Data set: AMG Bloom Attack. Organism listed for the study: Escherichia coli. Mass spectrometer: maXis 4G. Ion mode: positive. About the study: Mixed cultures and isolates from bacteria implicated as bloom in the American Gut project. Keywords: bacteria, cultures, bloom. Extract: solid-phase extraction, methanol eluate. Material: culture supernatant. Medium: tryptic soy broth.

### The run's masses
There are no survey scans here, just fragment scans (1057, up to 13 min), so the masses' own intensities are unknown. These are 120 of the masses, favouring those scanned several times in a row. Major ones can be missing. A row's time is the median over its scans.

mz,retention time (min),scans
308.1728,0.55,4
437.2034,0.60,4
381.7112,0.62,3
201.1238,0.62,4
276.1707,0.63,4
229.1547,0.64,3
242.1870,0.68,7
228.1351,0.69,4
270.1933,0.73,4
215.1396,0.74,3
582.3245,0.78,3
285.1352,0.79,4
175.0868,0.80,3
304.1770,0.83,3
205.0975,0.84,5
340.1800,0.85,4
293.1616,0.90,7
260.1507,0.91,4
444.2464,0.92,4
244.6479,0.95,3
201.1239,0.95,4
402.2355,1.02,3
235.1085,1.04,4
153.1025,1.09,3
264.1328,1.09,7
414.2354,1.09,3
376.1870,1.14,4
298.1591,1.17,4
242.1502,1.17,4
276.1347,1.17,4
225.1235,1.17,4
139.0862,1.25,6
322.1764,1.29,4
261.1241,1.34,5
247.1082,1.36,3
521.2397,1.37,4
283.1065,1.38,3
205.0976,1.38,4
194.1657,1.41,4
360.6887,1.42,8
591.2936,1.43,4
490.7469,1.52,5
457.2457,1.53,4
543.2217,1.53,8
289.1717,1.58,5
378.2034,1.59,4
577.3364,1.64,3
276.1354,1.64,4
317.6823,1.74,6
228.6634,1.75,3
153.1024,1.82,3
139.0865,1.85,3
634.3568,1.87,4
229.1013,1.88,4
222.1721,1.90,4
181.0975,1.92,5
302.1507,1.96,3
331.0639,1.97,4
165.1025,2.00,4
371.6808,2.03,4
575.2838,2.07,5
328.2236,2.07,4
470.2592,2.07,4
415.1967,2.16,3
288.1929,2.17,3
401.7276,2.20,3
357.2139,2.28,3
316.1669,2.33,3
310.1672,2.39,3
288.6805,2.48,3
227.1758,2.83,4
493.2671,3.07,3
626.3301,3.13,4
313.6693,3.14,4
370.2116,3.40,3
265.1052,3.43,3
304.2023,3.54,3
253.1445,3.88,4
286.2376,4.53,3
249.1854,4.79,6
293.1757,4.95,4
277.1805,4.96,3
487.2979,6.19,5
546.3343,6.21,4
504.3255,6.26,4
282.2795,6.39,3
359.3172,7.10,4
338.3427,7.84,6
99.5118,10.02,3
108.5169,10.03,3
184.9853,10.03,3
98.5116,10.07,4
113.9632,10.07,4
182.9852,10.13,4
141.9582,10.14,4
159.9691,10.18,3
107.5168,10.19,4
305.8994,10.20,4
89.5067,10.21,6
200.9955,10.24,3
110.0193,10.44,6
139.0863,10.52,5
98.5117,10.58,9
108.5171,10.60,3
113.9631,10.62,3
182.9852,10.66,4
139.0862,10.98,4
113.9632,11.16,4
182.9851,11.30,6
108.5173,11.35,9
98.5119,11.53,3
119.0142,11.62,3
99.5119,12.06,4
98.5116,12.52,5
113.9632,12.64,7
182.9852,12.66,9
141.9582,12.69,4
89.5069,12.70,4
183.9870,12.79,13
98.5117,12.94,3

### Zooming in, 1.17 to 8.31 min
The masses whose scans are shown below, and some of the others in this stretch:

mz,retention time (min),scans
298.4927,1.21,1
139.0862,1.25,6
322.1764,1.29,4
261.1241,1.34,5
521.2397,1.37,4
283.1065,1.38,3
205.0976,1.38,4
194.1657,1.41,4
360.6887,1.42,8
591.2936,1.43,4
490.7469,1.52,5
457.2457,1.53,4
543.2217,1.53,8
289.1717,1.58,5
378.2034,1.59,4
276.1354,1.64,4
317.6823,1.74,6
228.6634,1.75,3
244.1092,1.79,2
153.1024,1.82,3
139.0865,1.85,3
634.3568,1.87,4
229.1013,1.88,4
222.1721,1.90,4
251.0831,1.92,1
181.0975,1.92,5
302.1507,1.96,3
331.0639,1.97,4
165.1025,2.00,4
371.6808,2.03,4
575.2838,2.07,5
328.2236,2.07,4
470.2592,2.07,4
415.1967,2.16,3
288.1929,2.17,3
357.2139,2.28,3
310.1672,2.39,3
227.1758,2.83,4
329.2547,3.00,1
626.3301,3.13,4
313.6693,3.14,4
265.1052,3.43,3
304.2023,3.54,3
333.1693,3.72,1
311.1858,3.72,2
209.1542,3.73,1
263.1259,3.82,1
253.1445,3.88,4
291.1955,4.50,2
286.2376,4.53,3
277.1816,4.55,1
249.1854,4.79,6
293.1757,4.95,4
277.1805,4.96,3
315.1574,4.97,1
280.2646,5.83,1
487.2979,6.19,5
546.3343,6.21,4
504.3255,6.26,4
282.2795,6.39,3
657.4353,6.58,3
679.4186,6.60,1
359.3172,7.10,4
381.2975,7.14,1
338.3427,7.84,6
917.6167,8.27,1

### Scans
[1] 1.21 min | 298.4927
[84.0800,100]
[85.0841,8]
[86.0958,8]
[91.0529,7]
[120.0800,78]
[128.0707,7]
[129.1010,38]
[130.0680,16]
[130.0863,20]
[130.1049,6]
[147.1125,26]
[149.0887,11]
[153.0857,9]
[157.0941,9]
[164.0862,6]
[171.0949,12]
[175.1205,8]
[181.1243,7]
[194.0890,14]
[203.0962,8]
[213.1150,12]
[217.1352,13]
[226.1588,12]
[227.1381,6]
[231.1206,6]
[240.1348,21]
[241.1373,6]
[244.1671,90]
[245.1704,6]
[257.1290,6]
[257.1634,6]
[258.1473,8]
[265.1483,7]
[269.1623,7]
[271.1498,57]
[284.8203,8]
Low-mass fragments fit 86.0958 C5H12N+, 84.0800 C5H10N+. Often a marker: 84.0800 (lysine or pipecolate immonium); isomers are possible.

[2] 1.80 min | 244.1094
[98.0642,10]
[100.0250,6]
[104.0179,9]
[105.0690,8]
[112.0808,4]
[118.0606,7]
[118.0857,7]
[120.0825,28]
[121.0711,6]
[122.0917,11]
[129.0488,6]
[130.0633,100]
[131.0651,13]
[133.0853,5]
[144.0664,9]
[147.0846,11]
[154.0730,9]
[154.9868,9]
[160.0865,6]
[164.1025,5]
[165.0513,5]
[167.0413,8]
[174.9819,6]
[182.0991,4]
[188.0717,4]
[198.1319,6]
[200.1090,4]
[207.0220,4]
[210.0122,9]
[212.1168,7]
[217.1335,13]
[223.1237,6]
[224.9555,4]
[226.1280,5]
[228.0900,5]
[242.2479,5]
Ion formula probably C13H14N3O2+. This scan alone may not settle the call. Much of the strong signal is not assigned to this ion.

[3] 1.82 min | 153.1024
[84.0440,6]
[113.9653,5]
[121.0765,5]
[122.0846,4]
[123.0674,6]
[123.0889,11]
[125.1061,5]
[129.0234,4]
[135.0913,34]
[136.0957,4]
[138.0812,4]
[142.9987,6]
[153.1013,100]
Likely formula C8H12N2O ([M+H]+, ion C8H13N2O+). (p = 0.89).
Peak formulas, by exact mass:
- m/z 84.0440 C4H6NO+ (loss of C4H7N)
- m/z 121.0765 C7H9N2+ (loss of CH4O)
- m/z 125.1061 C7H13N2+ (loss of CO)
- m/z 135.0913 C8H11N2+ (loss of H2O)
- m/z 153.1013 C8H13N2O+ (precursor)

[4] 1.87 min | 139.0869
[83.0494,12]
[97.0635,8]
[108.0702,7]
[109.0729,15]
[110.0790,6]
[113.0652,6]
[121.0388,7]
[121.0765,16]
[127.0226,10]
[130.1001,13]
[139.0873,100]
Likely formula C7H10N2O ([M+H]+, ion C7H11N2O+).

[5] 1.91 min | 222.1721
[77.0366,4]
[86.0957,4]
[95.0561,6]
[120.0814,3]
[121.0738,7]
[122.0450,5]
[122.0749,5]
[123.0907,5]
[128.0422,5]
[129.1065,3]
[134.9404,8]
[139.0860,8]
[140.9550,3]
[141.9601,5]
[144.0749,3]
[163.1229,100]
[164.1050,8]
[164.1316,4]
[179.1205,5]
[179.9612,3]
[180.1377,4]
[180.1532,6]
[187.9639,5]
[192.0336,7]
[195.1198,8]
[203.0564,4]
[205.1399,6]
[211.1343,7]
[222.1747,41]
Likely formula C11H19N5 ([M+H]+, ion C11H20N5+). This scan alone may not settle the call. (p = 0.93).
Peak formulas, by exact mass:
- m/z 86.0957 C5H12N+ (loss of C6H8N4)
- m/z 123.0907 C7H11N2+ (loss of C4H9N3)
- m/z 163.1229 C10H15N2+ (loss of CH5N3)

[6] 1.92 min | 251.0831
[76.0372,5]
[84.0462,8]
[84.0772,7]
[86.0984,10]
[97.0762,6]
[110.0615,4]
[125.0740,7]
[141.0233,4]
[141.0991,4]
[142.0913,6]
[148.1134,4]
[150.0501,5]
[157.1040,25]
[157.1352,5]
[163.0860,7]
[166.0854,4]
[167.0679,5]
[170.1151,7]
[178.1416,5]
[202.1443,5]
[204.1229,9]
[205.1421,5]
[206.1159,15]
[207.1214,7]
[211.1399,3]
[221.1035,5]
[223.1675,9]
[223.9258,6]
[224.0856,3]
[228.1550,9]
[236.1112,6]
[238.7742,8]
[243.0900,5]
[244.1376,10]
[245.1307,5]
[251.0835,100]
The ion is C10H16N2NaO2S+. Another ion of the same compound would help confirm this.

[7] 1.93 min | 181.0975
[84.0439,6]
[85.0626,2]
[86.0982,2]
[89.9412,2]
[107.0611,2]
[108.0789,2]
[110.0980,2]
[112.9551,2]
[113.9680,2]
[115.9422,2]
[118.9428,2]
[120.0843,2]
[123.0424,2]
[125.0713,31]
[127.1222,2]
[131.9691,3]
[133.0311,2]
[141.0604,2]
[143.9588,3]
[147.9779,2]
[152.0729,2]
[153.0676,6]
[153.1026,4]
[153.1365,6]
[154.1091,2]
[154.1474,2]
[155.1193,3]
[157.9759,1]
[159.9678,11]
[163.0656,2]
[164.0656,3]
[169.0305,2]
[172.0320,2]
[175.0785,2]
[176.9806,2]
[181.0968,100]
Ion formula probably C9H13N2O2+. May be an in-source fragment. (p = 0.71).
Peak formulas, by exact mass:
- m/z 84.0439 C4H6NO+ (loss of C5H7NO)
- m/z 107.0611 C6H7N2+ (loss of C3H6O2)
- m/z 110.0980 C7H12N+ (loss of C2HNO2)
- m/z 123.0424 C7H7O2+ (loss of C2H6N2)
- m/z 125.0713 C6H9N2O+ (loss of C3H4O)
- m/z 153.1026 C8H13N2O+ (loss of CO)
- m/z 181.0968 C9H13N2O2+ (precursor)

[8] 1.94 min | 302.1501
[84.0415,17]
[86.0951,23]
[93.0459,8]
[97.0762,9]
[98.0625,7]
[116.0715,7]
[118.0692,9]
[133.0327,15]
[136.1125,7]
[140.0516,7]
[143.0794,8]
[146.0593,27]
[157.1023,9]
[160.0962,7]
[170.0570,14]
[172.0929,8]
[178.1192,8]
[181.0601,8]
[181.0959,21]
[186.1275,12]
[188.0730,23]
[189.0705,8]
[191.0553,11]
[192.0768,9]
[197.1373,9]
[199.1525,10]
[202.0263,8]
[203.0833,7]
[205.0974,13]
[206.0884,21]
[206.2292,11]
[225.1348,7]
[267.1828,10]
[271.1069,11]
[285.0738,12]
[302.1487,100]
Likely formula C16H19N3O3 ([M+H]+, ion C16H20N3O3+). This scan alone may not settle the call. (p = 0.78).
Chance of each structure for C16H19N3O3 [M+H]+:
- prolyltryptophan, O=C(O)C(Cc1c[nH]c2ccccc12)NC(=O)C1CCCN1 0.12
- something else 0.88
Peak formulas, by exact mass:
- m/z 86.0951 C5H12N+
- m/z 93.0459 C5H5N2+
- m/z 97.0762 C5H9N2+
- m/z 116.0715 C5H10NO2+ (loss of C11H10N2O)
- m/z 136.1125 C9H14N+ (loss of C7H6N2O3)
- m/z 146.0593 C9H8NO+ (loss of C7H12N2O2)
- m/z 157.1023 C12H13+ (loss of C4H7N3O3)
- m/z 160.0962 C7H14NO3+ (loss of C9H6N2)
- m/z 170.0570 C6H8N3O3+ (loss of C10H12)
- m/z 181.0601 C8H9N2O3+ (loss of C8H11N)
- m/z 181.0959 C9H13N2O2+ (loss of C7H7NO)
- m/z 186.1275 C13H16N+ (loss of C3H4N2O3)
- m/z 189.0705 C15H9+
- m/z 192.0768 C9H10N3O2+ (loss of C7H10O)
- m/z 203.0833 C11H11N2O2+ (loss of C5H9NO)
- m/z 205.0974 C11H13N2O2+ (loss of C5H7NO)
- m/z 271.1069 C15H15N2O3+ (loss of CH5N)
- m/z 302.1487 C16H20N3O3+ (precursor)

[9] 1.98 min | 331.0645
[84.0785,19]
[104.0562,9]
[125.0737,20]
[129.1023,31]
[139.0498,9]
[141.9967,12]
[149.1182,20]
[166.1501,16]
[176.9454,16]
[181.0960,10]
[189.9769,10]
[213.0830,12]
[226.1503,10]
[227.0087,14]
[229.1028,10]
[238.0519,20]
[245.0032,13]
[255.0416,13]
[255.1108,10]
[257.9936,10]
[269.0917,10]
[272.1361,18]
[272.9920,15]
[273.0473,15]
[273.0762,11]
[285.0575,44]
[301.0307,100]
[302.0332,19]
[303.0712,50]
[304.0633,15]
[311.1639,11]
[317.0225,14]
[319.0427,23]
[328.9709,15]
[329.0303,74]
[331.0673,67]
Ion formula probably C17H13ClFN2O2+.

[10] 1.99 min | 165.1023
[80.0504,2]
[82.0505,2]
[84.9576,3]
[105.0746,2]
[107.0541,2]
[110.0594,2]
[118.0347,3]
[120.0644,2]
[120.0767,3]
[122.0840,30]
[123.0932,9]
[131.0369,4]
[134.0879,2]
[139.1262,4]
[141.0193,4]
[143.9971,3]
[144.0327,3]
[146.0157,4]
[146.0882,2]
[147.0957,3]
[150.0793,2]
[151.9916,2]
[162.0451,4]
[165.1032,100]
Likely formula C9H12N2O ([M+H]+, ion C9H13N2O+). (p = 0.84).
Chance of each structure for C9H12N2O [M+H]+:
- 1-(3,5-dimethylpyrazin-2-yl)propan-2-one, CC(=O)Cc1ncc(C)nc1C 0.11
- Cc1ncc(CC2CO2)nc1C (in silico) 0.04
- Cc1cnc(CC2CO2)c(C)n1 (in silico) 0.03
- something else 0.82
Peak formulas, by exact mass:
- m/z 80.0504 C5H6N+ (loss of C4H7NO)
- m/z 110.0594 C6H8NO+ (loss of C3H5N)
- m/z 123.0932 C7H11N2+ (loss of C2H2O)
- m/z 165.1032 C9H13N2O+ (precursor)

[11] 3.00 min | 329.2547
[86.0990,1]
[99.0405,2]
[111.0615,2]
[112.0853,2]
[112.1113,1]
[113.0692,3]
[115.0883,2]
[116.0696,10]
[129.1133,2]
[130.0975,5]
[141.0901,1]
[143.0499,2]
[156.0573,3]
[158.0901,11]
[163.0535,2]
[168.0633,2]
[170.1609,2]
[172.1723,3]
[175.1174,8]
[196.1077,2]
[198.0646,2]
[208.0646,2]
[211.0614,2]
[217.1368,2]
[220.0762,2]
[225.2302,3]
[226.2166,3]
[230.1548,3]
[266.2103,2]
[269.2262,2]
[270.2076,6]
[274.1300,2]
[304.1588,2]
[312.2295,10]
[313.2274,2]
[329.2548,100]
The ion is C16H33N4O3+. (p = 0.96). Class: Carboxylic acids and derivatives.
Chance of each structure for C16H32N4O3 [M+H]+:
- C10:0 N-Acyl Arginine, CCCCCCCCCC(=O)NC(CCCNC(=N)N)C(=O)O (in silico) 0.11
- something else 0.89
Peak formulas, by exact mass:
- m/z 112.0853 C5H10N3+
- m/z 112.1113 C7H14N+
- m/z 113.0692 C5H9N2O+
- m/z 116.0696 C5H10NO2+
- m/z 129.1133 C5H13N4+
- m/z 130.0975 C5H12N3O+ (loss of C11H21NO2)
- m/z 141.0901 C8H13O2+ (loss of C8H20N4O)
- m/z 143.0499 C10H7O+
- m/z 163.0535 C13H7+
- m/z 175.1174 C6H15N4O2+ (loss of C10H18O)
- m/z 225.2302 C14H29N2+ (loss of C2H4N2O3)
- m/z 226.2166 C14H28NO+ (loss of C2H5N3O2)
- m/z 270.2076 C15H28NO3+ (loss of CH5N3)
- m/z 312.2295 C16H30N3O3+ (loss of NH3)
- m/z 329.2548 C16H33N4O3+ (precursor)

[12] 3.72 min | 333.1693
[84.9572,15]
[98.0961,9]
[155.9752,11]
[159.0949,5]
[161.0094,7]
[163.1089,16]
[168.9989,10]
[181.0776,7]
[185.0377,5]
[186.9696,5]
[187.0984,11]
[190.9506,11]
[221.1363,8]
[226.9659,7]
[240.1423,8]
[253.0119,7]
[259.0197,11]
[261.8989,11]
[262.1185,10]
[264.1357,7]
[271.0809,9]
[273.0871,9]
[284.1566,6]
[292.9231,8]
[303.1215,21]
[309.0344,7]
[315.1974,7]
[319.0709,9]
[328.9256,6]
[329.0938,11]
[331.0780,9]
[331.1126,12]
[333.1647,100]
Ion formula probably C17H26NaO5+. Another ion of the same compound would help confirm this.

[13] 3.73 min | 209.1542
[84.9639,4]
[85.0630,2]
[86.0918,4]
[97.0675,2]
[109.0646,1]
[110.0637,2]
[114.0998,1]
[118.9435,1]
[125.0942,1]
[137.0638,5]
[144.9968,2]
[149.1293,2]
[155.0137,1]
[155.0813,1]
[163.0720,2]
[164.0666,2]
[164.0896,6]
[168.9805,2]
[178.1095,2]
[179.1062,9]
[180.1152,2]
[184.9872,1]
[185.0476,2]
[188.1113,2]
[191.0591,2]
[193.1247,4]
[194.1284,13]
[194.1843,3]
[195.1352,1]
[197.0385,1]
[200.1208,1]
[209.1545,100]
Ion formula probably C13H21O2+.

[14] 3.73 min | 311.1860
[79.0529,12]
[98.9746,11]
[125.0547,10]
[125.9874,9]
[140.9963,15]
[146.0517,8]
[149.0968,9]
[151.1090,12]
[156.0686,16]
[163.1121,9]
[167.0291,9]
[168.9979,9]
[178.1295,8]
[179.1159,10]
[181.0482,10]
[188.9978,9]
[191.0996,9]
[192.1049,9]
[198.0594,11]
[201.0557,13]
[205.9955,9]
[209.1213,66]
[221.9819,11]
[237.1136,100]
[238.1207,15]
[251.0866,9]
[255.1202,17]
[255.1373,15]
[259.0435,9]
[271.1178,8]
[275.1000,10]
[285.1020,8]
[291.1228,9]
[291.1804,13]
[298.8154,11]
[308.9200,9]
Ion formula probably C17H27O5+. This scan alone may not settle the call. Much of the strong signal is not assigned to this ion.

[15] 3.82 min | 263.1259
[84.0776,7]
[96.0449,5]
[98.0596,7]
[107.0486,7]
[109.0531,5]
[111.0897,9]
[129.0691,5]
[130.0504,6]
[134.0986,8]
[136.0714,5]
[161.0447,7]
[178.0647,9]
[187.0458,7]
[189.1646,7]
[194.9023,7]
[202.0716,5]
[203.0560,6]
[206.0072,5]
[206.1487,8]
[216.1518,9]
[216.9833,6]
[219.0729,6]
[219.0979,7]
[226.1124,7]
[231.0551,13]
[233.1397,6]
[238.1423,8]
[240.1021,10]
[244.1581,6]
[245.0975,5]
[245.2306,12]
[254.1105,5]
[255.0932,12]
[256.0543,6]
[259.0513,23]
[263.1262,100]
Ion formula probably C13H20NaO4+. Another ion of the same compound would help confirm this.

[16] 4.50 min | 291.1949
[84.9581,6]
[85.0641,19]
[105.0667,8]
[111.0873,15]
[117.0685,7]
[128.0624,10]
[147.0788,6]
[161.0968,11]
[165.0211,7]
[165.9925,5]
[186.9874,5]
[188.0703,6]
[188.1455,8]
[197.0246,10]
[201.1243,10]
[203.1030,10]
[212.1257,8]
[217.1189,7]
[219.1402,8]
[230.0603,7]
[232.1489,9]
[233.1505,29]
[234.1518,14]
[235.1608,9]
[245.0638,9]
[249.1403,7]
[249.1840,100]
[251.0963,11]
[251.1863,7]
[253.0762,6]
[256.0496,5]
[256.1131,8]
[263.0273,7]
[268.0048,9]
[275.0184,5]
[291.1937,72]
Ion formula probably C18H27O3+. This scan alone may not settle the call. (p = 0.82).
Peak formulas, by exact mass:
- m/z 85.0641 C5H9O+
- m/z 117.0685 C9H9+ (loss of C9H18O3)
- m/z 147.0788 C10H11O+ (loss of C8H16O2)
- m/z 161.0968 C11H13O+ (loss of C7H14O2)
- m/z 249.1840 C16H25O2+ (loss of C2H2O)
- m/z 291.1937 C18H27O3+ (precursor)

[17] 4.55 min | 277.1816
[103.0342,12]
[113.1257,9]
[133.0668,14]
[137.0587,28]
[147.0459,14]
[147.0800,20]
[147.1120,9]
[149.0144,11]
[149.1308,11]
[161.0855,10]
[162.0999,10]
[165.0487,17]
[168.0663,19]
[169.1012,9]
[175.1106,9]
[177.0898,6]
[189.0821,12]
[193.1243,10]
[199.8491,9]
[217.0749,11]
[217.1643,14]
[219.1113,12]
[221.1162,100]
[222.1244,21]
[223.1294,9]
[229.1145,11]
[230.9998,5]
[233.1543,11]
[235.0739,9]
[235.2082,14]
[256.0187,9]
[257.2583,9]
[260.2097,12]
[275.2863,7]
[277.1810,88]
Ion formula probably C17H25O3+.

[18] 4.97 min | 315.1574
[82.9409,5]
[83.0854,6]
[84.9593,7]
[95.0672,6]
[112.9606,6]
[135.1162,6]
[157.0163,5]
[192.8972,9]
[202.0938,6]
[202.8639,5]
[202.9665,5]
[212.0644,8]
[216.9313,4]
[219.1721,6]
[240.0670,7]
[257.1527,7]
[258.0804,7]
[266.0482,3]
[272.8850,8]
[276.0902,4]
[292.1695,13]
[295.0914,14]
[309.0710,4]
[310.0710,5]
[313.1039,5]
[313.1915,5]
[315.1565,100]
The ion is C17H24NaO4+. Another ion of the same compound would help confirm this.

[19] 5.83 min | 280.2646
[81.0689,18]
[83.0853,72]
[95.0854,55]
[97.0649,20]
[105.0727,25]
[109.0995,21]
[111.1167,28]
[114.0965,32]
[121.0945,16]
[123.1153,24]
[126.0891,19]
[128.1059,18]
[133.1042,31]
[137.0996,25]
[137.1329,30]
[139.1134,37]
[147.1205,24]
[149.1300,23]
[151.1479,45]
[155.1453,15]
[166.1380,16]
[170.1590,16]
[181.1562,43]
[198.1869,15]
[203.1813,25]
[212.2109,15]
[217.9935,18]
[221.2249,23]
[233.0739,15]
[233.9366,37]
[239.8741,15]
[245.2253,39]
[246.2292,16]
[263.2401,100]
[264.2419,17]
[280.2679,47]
The ion is C18H34NO+.

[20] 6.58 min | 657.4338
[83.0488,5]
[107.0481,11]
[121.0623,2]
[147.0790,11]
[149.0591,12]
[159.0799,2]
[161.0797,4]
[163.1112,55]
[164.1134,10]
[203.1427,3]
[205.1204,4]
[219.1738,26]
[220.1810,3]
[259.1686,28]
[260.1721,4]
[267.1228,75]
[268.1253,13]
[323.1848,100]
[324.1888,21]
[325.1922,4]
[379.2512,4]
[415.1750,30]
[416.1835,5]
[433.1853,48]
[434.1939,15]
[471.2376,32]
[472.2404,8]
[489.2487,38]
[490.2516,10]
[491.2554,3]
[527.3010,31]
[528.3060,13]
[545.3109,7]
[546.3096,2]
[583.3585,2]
Tentatively CC(C)(C)c1cc(CCC(=O)OCC(CO)(CO)COC(=O)CCc2cc(C(C)(C)C)c(O)c(C(C)(C)C)c2)cc(C(C)(C)C)c1O (C39H60O8, [M+H]+). (p = 0.63).
Chance of each structure for C39H60O8 [M+H]+:
- CC(C)(C)c1cc(CCC(=O)OCC(CO)(CO)COC(=O)CCc2cc(C(C)(C)C)c(O)c(C(C)(C)C)c2)cc(C(C)(C)C)c1O 0.63
- CC(C)(C)c1cc(CCC(=O)OCC(C)(COC(=O)CCc2cc(C(C)(C)C)c(O)c(C(C)(C)C)c2)C(O)O)cc(C(C)(C)C)c1O 0.07
- something else 0.30
Peak formulas, by exact mass:
- m/z 83.0488 C5H7O+
- m/z 107.0481 C7H7O+
- m/z 147.0790 C10H11O+
- m/z 149.0591 C9H9O2+
- m/z 161.0797 C7H13O4+
- m/z 163.1112 C11H15O+
- m/z 219.1738 C15H23O+
- m/z 259.1686 C17H23O2+
- m/z 267.1228 C14H19O5+
- m/z 323.1848 C18H27O5+
- m/z 379.2512 C22H35O5+
- m/z 415.1750 C23H27O7+
- m/z 433.1853 C23H29O8+
- m/z 471.2376 C27H35O7+ (loss of C12H26O)
- m/z 489.2487 C27H37O8+ (loss of C12H24)
- m/z 527.3010 C31H43O7+ (loss of C8H18O)
- m/z 545.3109 C31H45O8+ (loss of C8H16)

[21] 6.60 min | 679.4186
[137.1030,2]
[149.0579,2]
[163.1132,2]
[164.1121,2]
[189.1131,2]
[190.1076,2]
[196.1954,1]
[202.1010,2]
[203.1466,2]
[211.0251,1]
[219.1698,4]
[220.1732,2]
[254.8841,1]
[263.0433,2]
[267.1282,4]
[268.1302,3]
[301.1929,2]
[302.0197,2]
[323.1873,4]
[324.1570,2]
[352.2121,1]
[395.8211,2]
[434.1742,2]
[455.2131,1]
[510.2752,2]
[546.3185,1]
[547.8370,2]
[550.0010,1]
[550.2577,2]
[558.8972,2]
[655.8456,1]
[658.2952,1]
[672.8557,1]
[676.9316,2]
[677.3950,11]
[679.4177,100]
Appears at about the same time as scan 20, and the two masses fit one molecule, C39H60O8, as [M+H]+ there and [M+Na]+ here. So this ion is probably C39H60NaO8+.

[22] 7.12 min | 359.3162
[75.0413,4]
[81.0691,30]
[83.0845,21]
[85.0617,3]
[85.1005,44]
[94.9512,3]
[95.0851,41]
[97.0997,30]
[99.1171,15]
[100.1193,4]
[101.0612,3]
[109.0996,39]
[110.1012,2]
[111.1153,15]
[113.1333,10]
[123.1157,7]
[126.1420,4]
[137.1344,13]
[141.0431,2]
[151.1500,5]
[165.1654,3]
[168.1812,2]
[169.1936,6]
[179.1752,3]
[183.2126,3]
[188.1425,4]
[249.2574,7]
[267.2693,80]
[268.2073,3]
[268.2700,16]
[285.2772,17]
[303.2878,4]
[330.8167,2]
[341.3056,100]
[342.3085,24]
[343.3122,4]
C21H42O4, [M+H]+: MG 18:0 or an isomer (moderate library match).
Peak formulas, by exact mass:
- m/z 81.0691 C6H9+
- m/z 83.0845 C6H11+
- m/z 85.1005 C6H13+
- m/z 95.0851 C7H11+
- m/z 97.0997 C7H13+
- m/z 99.1171 C7H15+
- m/z 109.0996 C8H13+
- m/z 111.1153 C8H15+
- m/z 123.1157 C9H15+
- m/z 249.2574 C18H33+
- m/z 267.2693 C18H35O+ (loss of C3H8O3)
- m/z 285.2772 C18H37O2+ (loss of C3H6O2)
- m/z 341.3056 C21H41O3+ (loss of H2O)

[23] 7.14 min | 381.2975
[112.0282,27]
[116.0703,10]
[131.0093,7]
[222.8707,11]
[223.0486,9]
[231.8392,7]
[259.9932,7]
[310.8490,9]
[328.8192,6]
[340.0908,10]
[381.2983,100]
Appears at about the same time as scan 22, and the two masses fit one molecule, C21H42O4, as [M+H]+ there and [M+Na]+ here. So this ion is probably C21H42NaO4+.

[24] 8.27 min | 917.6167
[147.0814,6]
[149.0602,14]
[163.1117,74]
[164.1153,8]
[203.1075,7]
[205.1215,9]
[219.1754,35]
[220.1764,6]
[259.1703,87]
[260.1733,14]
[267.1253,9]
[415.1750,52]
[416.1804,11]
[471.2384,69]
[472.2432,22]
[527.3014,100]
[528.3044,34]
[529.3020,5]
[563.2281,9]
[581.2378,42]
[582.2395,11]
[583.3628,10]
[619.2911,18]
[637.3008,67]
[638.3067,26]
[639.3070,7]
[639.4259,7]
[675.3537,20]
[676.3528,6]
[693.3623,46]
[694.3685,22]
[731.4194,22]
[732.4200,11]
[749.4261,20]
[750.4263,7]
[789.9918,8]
[M+H]+ of C56H84O10, probably CC(C)(C)c1cc(CCC(=O)OCC(CO)(COC(=O)CCc2cc(C(C)(C)C)c(O)c(C(C)(C)C)c2)COC(=O)CCc2cc(C(C)(C)C)c(O)c(C(C)(C)C)c2)cc(C(C)(C)C)c1O. (p = 0.70).
Chance of each structure for C56H84O10 [M+H]+:
- CC(C)(C)c1cc(CCC(=O)OCC(CO)(COC(=O)CCc2cc(C(C)(C)C)c(O)c(C(C)(C)C)c2)COC(=O)CCc2cc(C(C)(C)C)c(O)c(C(C)(C)C)c2)cc(C(C)(C)C)c1O 0.70
- something else 0.30
Peak formulas, by exact mass:
- m/z 147.0814 C10H11O+
- m/z 149.0602 C9H9O2+
- m/z 163.1117 C11H15O+
- m/z 203.1075 C13H15O2+
- m/z 205.1215 C13H17O2+
- m/z 219.1754 C15H23O+
- m/z 259.1703 C17H23O2+
- m/z 415.1750 C23H27O7+
- m/z 471.2384 C27H35O7+
- m/z 527.3014 C31H43O7+
- m/z 529.3020 C27H45O10+
- m/z 563.2281 C32H35O9+
- m/z 581.2378 C32H37O10+
- m/z 583.3628 C35H51O7+
- m/z 619.2911 C36H43O9+
- m/z 637.3008 C36H45O10+
- m/z 639.4259 C39H59O7+
- m/z 675.3537 C40H51O9+
- m/z 693.3623 C40H53O10+
- m/z 731.4194 C44H59O9+ (loss of C12H26O)
- m/z 749.4261 C44H61O10+ (loss of C12H24)

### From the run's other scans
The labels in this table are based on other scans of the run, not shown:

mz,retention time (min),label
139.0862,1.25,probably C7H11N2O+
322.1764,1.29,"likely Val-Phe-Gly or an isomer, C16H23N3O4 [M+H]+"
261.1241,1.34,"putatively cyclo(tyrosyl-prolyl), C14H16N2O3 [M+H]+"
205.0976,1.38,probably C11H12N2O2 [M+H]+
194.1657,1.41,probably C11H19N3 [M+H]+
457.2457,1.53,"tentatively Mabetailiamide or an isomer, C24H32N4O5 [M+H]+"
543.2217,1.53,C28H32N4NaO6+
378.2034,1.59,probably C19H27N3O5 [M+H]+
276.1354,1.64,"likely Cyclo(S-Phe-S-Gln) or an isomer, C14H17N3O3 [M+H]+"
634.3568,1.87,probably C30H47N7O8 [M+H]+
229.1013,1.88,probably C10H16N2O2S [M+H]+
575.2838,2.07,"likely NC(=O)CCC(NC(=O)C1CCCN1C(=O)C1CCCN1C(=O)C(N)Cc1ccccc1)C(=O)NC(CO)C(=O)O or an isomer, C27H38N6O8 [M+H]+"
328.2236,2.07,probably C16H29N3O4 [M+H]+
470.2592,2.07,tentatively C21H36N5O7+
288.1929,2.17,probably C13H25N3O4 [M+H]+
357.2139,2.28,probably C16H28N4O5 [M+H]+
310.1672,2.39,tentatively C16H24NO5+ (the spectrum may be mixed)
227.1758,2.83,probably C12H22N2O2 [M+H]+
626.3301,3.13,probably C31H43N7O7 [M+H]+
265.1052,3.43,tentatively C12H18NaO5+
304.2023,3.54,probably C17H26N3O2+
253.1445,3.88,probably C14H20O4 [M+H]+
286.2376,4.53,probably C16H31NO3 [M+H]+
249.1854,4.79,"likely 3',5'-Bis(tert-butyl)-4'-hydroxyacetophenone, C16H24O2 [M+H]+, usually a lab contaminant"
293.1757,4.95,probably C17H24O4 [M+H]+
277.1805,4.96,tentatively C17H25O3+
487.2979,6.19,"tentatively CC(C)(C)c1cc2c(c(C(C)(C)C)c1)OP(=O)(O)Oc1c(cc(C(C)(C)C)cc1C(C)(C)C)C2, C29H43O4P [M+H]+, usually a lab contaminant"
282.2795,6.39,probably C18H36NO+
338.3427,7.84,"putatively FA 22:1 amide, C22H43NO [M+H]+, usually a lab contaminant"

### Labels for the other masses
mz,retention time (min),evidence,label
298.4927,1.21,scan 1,no label
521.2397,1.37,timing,probably [2M+H]+ of the molecule that gives 261.1241 (putatively cyclo(tyrosyl-prolyl))
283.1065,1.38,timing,probably [M+Na]+ of the molecule that gives 261.1241 (putatively cyclo(tyrosyl-prolyl))
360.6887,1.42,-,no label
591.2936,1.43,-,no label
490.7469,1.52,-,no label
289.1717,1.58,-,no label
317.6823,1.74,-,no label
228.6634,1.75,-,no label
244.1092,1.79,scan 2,tentatively C13H14N3O2+ (the spectrum may be mixed)
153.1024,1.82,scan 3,probably C8H12N2O [M+H]+
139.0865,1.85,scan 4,probably C7H10N2O [M+H]+
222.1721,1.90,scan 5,probably C11H19N5 [M+H]+
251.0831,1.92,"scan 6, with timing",probably [M+Na]+ of the molecule that gives 229.1013 (C10H16N2O2S)
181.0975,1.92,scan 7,tentatively C9H13N2O2+
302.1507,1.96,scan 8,probably C16H19N3O3 [M+H]+
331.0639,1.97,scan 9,tentatively C17H13ClFN2O2+
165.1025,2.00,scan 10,probably C9H12N2O [M+H]+
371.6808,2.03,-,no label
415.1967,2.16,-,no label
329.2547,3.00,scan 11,C16H33N4O3+
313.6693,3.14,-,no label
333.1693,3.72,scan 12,tentatively C17H26NaO5+
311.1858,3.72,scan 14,tentatively C17H27O5+ (the spectrum may be mixed)
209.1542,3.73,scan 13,tentatively C13H21O2+
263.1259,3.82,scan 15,tentatively C13H20NaO4+
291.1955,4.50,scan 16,tentatively C18H27O3+
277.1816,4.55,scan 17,tentatively C17H25O3+
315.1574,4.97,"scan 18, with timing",probably [M+Na]+ of the molecule that gives 293.1757 (C17H24O4)
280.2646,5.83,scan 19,probably C18H34NO+
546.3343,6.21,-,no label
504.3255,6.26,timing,"probably [M+NH4]+ of the molecule that gives 487.2979 (C29H43O4P), usually a lab contaminant"
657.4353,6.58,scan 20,"tentatively CC(C)(C)c1cc(CCC(=O)OCC(CO)(CO)COC(=O)CCc2cc(C(C)(C)C)c(O)c(C(C)(C)C)c2)cc(C(C)(C)C)c1O, C39H60O8 [M+H]+, usually a lab contaminant"
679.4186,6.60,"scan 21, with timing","probably [M+Na]+ of the molecule that gives 657.4353 (C39H60O8), usually a lab contaminant"
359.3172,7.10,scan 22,"tentatively MG 18:0 or an isomer, C21H42O4 [M+H]+"
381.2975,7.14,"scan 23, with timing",probably [M+Na]+ of the molecule that gives 359.3172 (tentatively MG 18:0 or an isomer)
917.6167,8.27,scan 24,"likely CC(C)(C)c1cc(CCC(=O)OCC(CO)(COC(=O)CCc2cc(C(C)(C)C)c(O)c(C(C)(C)C)c2)COC(=O)CCc2cc(C(C)(C)C)c(O)c(C(C)(C)C)c2)cc(C(C)(C)C)c1O, C56H84O10 [M+H]+, usually a lab contaminant"

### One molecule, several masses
- At 1.34 min, 3 masses probably come from one molecule, putatively cyclo(tyrosyl-prolyl) (C14H16N2O3): 261.1241 [M+H]+, 283.1065 [M+Na]+ and 521.2397 [2M+H]+.
- At 1.88 min, 2 masses probably come from one molecule, C10H16N2O2S: 229.1013 [M+H]+ and 251.0831 [M+Na]+.
- At 4.95 min, 2 masses probably come from one molecule, C17H24O4: 293.1757 [M+H]+ and 315.1574 [M+Na]+.
- At 6.19 min, 2 masses probably come from one molecule, tentatively CC(C)(C)c1cc2c(c(C(C)(C)C)c1)OP(=O)(O)Oc1c(cc(C(C)(C)C)cc1C(C)(C)C)C2 (C29H43O4P), usually a lab contaminant: 487.2979 [M+H]+ and 504.3255 [M+NH4]+.
- At 6.58 min, 2 masses probably come from one molecule, tentatively CC(C)(C)c1cc(CCC(=O)OCC(CO)(CO)COC(=O)CCc2cc(C(C)(C)C)c(O)c(C(C)(C)C)c2)cc(C(C)(C)C)c1O (C39H60O8), usually a lab contaminant: 657.4353 [M+H]+ and 679.4186 [M+Na]+.
- At 7.10 min, 2 masses probably come from one molecule, tentatively MG 18:0 or an isomer (C21H42O4): 359.3172 [M+H]+ and 381.2975 [M+Na]+.